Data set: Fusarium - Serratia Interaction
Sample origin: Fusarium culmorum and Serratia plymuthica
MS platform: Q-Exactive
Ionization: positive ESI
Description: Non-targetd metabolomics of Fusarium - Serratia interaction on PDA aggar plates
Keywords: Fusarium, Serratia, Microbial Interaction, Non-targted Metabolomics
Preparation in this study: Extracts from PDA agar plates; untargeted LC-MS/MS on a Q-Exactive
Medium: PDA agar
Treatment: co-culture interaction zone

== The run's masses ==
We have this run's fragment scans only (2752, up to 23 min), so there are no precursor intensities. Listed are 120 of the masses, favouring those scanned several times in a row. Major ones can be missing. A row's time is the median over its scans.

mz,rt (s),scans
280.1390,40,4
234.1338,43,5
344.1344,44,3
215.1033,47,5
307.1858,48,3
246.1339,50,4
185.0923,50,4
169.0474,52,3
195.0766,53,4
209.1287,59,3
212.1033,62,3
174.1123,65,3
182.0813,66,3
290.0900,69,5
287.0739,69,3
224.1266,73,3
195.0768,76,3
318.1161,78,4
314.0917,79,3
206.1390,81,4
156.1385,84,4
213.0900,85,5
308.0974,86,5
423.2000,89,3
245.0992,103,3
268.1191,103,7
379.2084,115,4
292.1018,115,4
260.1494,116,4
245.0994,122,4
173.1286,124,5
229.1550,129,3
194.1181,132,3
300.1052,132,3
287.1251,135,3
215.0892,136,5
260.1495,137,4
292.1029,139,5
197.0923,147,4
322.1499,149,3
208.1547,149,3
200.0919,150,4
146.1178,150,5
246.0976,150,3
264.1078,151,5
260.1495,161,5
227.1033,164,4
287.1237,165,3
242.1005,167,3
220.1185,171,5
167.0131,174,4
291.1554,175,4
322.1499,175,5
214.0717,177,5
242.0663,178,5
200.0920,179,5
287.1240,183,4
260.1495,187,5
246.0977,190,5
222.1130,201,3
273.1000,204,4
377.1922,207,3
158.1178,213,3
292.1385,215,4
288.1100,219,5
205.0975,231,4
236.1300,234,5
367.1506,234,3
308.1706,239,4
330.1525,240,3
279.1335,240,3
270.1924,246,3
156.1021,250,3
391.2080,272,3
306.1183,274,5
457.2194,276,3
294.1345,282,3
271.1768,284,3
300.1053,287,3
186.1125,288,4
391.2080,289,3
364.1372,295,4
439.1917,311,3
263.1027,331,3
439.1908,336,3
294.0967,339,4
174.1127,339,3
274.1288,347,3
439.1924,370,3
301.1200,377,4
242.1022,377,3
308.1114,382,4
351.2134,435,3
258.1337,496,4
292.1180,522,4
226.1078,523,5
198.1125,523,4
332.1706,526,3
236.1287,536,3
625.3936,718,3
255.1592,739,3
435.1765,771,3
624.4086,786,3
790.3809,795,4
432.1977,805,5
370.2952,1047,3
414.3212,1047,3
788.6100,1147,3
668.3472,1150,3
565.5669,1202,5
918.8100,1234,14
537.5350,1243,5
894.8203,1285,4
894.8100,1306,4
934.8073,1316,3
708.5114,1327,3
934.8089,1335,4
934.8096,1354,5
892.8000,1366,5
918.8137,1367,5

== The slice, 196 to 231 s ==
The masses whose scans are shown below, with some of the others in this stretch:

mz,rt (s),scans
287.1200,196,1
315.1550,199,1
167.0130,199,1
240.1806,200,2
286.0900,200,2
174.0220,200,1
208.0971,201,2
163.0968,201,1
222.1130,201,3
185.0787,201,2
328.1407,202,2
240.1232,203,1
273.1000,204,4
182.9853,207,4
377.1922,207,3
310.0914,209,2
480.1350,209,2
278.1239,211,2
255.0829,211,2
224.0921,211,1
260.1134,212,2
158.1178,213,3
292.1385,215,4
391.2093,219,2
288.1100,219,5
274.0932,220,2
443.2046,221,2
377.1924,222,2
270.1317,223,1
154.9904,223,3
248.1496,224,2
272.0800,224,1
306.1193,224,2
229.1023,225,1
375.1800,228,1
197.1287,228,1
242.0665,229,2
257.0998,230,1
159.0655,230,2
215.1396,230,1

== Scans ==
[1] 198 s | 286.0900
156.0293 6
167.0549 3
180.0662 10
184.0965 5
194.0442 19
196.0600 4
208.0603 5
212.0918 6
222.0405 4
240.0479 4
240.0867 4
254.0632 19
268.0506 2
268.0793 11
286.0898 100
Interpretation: Peaks explained: 268.0793 C10H15NNaO6+, 254.0632 C9H13NNaO6+, 212.0918 C10H14NO4+, 194.0442 C9H8NO4+, 180.0662 C9H10NO3+, 156.0293 C6H6NO4+. Tentative composition C10H17NNaO7+. (p = 0.51)

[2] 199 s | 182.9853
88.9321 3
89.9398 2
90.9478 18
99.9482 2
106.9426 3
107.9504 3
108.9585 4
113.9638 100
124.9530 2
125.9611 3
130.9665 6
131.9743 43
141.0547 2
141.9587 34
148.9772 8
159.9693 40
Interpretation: Likely inorganic or metal-containing ion. (p = 0.80)

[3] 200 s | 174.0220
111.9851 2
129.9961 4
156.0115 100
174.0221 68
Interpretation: Tentatively 2-(1-hydroxyethyl)-1,3-thiazole-4-carboxylic acid, CC(O)c1nc(C(=O)O)cs1 (C6H7NO3S, [M+H]+). (p = 0.70).
Ranked candidates for C6H7NO3S [M+H]+: 2-(1-hydroxyethyl)-1,3-thiazole-4-carboxylic acid, CC(O)c1nc(C(=O)O)cs1: 70%; not listed: 30%

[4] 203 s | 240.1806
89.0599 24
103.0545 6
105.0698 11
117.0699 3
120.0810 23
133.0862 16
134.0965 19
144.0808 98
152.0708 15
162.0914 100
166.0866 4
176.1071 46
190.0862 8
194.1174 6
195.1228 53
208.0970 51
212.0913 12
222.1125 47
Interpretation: Composition C10H26NO5+; not identified further. A better scan would help confirm this. Some main peaks are unassigned, so the spectrum may be mixed.

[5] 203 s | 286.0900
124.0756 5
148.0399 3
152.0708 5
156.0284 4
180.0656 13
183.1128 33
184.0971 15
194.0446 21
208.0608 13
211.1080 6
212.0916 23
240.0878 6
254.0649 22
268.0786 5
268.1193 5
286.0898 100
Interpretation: Fragments: 254.0649 C9H13NNaO6+, 212.0916 C10H14NO4+, 194.0446 C9H8NO4+. Tentative composition C10H17NNaO7+. (p = 0.51)

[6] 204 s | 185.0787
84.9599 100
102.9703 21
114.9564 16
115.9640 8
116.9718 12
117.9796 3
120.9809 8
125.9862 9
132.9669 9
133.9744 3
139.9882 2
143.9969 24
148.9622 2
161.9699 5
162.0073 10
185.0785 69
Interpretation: Composition C7H14NaO4+; not identified further. Another ion of the same compound would help confirm this. Some main peaks are unassigned, so the spectrum may be mixed.

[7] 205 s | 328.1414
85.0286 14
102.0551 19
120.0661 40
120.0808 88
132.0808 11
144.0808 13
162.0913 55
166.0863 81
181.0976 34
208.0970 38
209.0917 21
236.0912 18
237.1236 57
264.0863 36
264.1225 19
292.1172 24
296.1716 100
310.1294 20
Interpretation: Low-mass fragments fit 144.0808 C10H10N+, 120.0808 C8H10N+, 120.0661 C4H10NO3+, 102.0551 C4H8NO2+, 85.0286 C4H5O2+. Commonly read as 120.0808 (phenylalanine immonium), though other structures fit.

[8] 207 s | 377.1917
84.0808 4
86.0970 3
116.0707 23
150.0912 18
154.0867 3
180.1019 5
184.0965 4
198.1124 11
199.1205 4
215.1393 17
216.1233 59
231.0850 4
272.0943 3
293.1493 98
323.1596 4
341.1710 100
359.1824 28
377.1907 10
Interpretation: Assigned ions: 359.1824 C16H27N2O7+, 341.1710 C16H25N2O6+, 293.1493 C15H21N2O4+, 216.1233 C10H18NO4+, 150.0912 C9H12NO+, 116.0707 C5H10NO2+. Likely formula C16H28N2O8 ([M+H]+, ion C16H29N2O8+). (p = 0.90).
Ranked candidates for C16H28N2O8 [M+H]+: CC(C)C(NCC(=O)C(O)C(O)C(O)CO)C(=O)N1CCCC1C(=O)O (in silico): 9%; CC(C)C(NCC1(O)OC(CO)C(O)C1O)C(=O)N1CCCC1C(=O)O (in silico): 5%; not listed: 86%

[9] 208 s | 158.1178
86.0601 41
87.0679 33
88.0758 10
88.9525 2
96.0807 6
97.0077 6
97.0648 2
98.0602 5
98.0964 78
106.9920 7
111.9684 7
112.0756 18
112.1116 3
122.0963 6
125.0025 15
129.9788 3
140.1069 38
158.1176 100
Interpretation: Fragment formulas: 140.1069 C8H14NO+, 122.0963 C8H12N+, 112.0756 C6H10NO+, 98.0964 C6H12N+, 88.0758 C4H10NO+, 86.0601 C4H8NO+. Likely formula C8H15NO2 ([M+H]+, ion C8H16NO2+). (p = 0.75)

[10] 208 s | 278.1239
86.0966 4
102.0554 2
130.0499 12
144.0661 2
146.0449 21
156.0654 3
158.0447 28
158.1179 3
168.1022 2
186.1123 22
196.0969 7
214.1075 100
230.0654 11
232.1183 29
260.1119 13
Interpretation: Peaks explained: 232.1183 C10H18NO5+, 214.1075 C10H16NO4+, 186.1123 C9H16NO3+, 158.0447 C6H8NO4+. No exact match. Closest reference: Leucinopine, CC(C)CC(NC(CCC(=O)O)C(=O)O)C(=O)O ([M+H]+ 262.1285), shifted by +15.9949 (+O). (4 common, 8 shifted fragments) Likely C11H19NO7, observed as [M+H]+. Likely change: an extra oxygen (hydroxylated or oxidized form). The formula is firmer than the structure.

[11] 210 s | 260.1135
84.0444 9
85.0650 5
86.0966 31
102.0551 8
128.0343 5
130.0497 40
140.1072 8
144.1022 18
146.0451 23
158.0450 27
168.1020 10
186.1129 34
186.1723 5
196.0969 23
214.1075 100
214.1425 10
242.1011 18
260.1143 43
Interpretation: Fragment formulas: 214.1075 C10H16NO4+, 186.1129 C9H16NO3+, 158.0450 C6H8NO4+, 146.0451 C5H8NO4+, 130.0497 C5H8NO3+, 86.0966 C5H12N+. Composition C11H18NO6+; not identified further. (p = 1.00) Class: Carboxylic acids and derivatives.

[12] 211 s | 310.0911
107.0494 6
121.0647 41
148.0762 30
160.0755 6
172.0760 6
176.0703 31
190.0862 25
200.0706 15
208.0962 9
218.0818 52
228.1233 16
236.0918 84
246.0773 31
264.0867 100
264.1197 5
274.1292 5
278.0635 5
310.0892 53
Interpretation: Tentative composition C12H17NNaO7+. Another ion of the same compound would help confirm this. (p = 0.65)

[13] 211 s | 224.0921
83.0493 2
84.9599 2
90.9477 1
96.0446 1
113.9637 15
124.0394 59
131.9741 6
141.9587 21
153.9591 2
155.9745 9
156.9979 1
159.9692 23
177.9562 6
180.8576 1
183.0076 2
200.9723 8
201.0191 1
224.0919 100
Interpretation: Tentative composition C11H14NO4+.

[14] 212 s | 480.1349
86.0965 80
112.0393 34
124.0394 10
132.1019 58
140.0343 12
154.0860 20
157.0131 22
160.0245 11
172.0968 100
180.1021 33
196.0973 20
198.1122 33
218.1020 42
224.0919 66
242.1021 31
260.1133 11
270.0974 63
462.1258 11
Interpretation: Assigned product ions: 172.0968 C8H14NO3+, 86.0965 C5H12N+. Level 4: C18H26NO14+.

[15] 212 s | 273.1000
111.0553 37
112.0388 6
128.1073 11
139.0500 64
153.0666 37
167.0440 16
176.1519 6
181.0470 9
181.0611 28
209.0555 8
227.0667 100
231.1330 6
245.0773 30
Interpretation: Low-mass fragments fit 139.0500 C6H7N2O2+, 128.1073 C7H14NO+, 112.0388 C5H6NO2+, 111.0553 C5H7N2O+.

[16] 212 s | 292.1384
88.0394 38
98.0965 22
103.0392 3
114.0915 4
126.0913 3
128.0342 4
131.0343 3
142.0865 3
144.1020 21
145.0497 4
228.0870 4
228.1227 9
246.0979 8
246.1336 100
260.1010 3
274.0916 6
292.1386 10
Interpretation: Peaks explained: 246.1336 C11H20NO5+, 144.1020 C7H14NO2+, 98.0965 C6H12N+, 88.0394 C3H6NO2+. Likely formula C12H21NO7 ([M+H]+, ion C12H22NO7+). (p = 0.94) Class: Carboxylic acids and derivatives.

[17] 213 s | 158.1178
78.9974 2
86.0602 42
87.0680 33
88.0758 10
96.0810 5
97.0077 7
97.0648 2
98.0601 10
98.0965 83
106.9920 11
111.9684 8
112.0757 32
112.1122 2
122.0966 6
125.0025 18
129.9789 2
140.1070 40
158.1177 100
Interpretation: Fragments: 140.1070 C8H14NO+, 112.0757 C6H10NO+, 98.0965 C6H12N+, 86.0602 C4H8NO+. Likely formula C8H15NO2 ([M+H]+, ion C8H16NO2+). (p = 0.75)

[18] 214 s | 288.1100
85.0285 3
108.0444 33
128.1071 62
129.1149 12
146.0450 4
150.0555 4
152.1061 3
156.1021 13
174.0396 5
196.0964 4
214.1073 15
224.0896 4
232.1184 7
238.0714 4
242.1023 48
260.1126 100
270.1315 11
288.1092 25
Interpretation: Tentative composition C12H18NO7+. (p = 0.79)

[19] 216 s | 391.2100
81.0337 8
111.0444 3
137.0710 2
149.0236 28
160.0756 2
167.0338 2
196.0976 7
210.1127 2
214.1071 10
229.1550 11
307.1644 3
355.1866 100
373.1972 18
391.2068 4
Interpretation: Assigned product ions: 373.1972 C17H29N2O7+, 355.1866 C17H27N2O6+, 149.0236 C8H5O3+. Likely formula C17H30N2O8 ([M+H]+, ion C17H31N2O8+). (p = 0.95). Class: Carboxylic acids and derivatives.
Ranked candidates for C17H30N2O8 [M+H]+: CC(C)CC(NC(=O)C1CCCN1CC(=O)C(O)C(O)C(O)CO)C(=O)O (in silico): 11%; CCC(C)C(NC(=O)C1CCCN1CC(=O)C(O)C(O)C(O)CO)C(=O)O (in silico): 3%; not listed: 86%

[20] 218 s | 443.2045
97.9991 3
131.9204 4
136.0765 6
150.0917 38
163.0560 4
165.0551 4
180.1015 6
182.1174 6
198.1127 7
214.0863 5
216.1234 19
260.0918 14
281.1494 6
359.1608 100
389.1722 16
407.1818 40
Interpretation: Assigned ions: 407.1818 C20H27N2O7+, 359.1608 C19H23N2O5+, 216.1234 C10H18NO4+, 150.0917 C9H12NO+. Tentative composition C20H31N2O9+. (p = 0.53)

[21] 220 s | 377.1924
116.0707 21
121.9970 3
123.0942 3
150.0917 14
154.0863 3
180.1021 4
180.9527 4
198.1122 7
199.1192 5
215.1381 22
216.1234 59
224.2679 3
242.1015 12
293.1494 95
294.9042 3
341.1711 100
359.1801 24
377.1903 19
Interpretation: Assigned ions: 341.1711 C16H25N2O6+, 293.1494 C15H21N2O4+. Likely formula C16H28N2O8 ([M+H]+, ion C16H29N2O8+). (p = 0.89).
Ranked candidates for C16H28N2O8 [M+H]+: CC(C)C(NCC(=O)C(O)C(O)C(O)CO)C(=O)N1CCCC1C(=O)O (in silico): 9%; CC(C)C(NCC1(O)OC(CO)C(O)C1O)C(=O)N1CCCC1C(=O)O (in silico): 5%; not listed: 86%

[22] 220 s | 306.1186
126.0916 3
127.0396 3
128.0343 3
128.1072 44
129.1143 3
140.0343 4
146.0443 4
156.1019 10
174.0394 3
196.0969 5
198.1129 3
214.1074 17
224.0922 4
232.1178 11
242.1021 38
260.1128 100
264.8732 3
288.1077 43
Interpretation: Fragments: 288.1077 C12H18NO7+, 260.1128 C11H18NO6+, 128.1072 C7H14NO+. Composition C12H20NO8+; not identified further. (p = 1.00)

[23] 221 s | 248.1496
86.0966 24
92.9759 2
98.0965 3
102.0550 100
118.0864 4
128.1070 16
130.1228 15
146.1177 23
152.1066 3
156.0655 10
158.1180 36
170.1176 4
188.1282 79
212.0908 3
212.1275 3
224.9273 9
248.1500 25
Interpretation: Assigned product ions: 188.1282 C9H18NO3+, 158.1180 C8H16NO2+, 146.1177 C7H16NO2+, 128.1070 C7H14NO+, 102.0550 C4H8NO2+, 86.0966 C5H12N+. Likely formula C11H21NO5 ([M+H]+, ion C11H22NO5+). (p = 0.86)

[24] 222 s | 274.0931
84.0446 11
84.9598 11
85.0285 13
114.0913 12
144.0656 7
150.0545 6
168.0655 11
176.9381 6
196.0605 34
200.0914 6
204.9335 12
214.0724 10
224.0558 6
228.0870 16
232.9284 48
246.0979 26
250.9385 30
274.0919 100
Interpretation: Peaks explained: 246.0979 C10H16NO6+, 228.0870 C10H14NO5+, 196.0605 C9H10NO4+, 168.0655 C8H10NO3+, 114.0913 C6H12NO+, 85.0285 C4H5O2+. Tentative composition C11H16NO7+. (p = 0.78)

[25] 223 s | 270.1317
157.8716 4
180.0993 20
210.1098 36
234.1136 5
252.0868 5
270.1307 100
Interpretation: Elutes with scan 23, and the two masses fit one molecule, C11H21NO5, as [M+H]+ there and [M+Na]+ here. That would make the ion C11H21NNaO5+.

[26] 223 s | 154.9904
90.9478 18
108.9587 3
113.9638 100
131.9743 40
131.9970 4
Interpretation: Likely inorganic or metal-containing ion. (p = 0.80)

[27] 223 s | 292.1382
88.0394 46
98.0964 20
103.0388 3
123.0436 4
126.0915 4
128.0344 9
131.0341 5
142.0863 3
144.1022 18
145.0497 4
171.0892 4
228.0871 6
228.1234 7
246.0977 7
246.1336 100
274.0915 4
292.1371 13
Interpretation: Assigned ions: 246.1336 C11H20NO5+, 246.0977 C10H16NO6+, 144.1022 C7H14NO2+, 128.0344 C5H6NO3+, 98.0964 C6H12N+, 88.0394 C3H6NO2+. Likely formula C12H21NO7 ([M+H]+, ion C12H22NO7+). (p = 0.94)

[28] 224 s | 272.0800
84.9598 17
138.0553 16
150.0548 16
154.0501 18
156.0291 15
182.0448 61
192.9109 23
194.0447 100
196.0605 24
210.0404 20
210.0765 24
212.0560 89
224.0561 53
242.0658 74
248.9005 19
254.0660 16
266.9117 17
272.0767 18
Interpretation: Likely metal adduct ion. (p = 0.62)

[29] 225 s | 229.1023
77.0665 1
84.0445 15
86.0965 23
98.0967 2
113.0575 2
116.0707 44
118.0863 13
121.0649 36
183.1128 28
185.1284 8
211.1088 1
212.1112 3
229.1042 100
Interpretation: Low-mass fragments fit 121.0649 C8H9O+, 118.0863 C5H12NO2+, 116.0707 C5H10NO2+, 86.0965 C5H12N+, 84.0445 C4H6NO+. Commonly read as 86.0965 (leucine or isoleucine immonium), 84.0445 (glutamate or glutamine fragment), though other structures fit.

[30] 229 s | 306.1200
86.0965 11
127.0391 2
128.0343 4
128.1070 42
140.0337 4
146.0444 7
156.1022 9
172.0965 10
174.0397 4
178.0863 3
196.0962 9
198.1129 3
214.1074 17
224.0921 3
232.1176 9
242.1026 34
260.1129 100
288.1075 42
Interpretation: Assigned ions: 288.1075 C12H18NO7+, 260.1129 C11H18NO6+. Likely formula C12H19NO8 ([M+H]+, ion C12H20NO8+). (p = 0.99)

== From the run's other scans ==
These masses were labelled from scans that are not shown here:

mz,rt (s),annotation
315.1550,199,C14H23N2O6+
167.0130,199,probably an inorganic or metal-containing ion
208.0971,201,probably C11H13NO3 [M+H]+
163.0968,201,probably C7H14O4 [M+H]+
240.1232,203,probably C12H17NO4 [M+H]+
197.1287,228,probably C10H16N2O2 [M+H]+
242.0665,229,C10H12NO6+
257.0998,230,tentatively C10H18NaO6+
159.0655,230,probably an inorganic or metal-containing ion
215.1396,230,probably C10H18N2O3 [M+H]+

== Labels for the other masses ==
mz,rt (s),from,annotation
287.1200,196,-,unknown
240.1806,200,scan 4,probably C10H26NO5+ (the spectrum may be mixed)
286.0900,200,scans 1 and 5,tentatively C10H17NNaO7+
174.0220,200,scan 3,"tentatively 2-(1-hydroxyethyl)-1,3-thiazole-4-carboxylic acid, C6H7NO3S [M+H]+"
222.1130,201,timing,probably [M+H-H2O]+ of the molecule that gives 240.1232 (C12H17NO4)
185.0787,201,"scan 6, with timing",probably [M+Na]+ of the molecule that gives 163.0968 (C7H14O4)
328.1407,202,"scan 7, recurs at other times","unknown (perhaps background, or a peak's tail)"
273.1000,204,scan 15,unknown
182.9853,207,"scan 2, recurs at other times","probably an inorganic or metal-containing ion (perhaps background, or a peak's tail)"
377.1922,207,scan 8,probably C16H28N2O8 [M+H]+
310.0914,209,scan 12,tentatively C12H17NNaO7+
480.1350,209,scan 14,C18H26NO14+
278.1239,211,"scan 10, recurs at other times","probably C11H19NO7 [M+H]+ (perhaps background, or a peak's tail)"
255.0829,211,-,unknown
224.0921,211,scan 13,tentatively C11H14NO4+
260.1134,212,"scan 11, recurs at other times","C11H18NO6+ (perhaps background, or a peak's tail)"
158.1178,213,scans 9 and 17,probably C8H15NO2 [M+H]+
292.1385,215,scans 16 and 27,probably C12H21NO7 [M+H]+
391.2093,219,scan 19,probably C17H30N2O8 [M+H]+
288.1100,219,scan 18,tentatively C12H18NO7+
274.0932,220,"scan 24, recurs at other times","tentatively C11H16NO7+ (perhaps background, or a peak's tail)"
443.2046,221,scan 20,tentatively C20H31N2O9+
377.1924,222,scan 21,probably C16H28N2O8 [M+H]+
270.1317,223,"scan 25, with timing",probably [M+Na]+ of the molecule that gives 248.1496 (C11H21NO5)
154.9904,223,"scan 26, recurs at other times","probably an inorganic or metal-containing ion (perhaps background, or a peak's tail)"
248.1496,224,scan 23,probably C11H21NO5 [M+H]+
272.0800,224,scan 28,probably a metal adduct ion
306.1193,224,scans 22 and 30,probably C12H19NO8 [M+H]+
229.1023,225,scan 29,unknown
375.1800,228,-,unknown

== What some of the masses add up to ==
- At 201 s, 2 masses probably come from one molecule, C7H14O4: 163.0968 [M+H]+ and 185.0787 [M+Na]+.
- At 203 s, 2 masses probably come from one molecule, C12H17NO4: 240.1232 [M+H]+ and 222.1130 [M+H-H2O]+.
- At 224 s, 2 masses probably come from one molecule, C11H21NO5: 248.1496 [M+H]+ and 270.1317 [M+Na]+.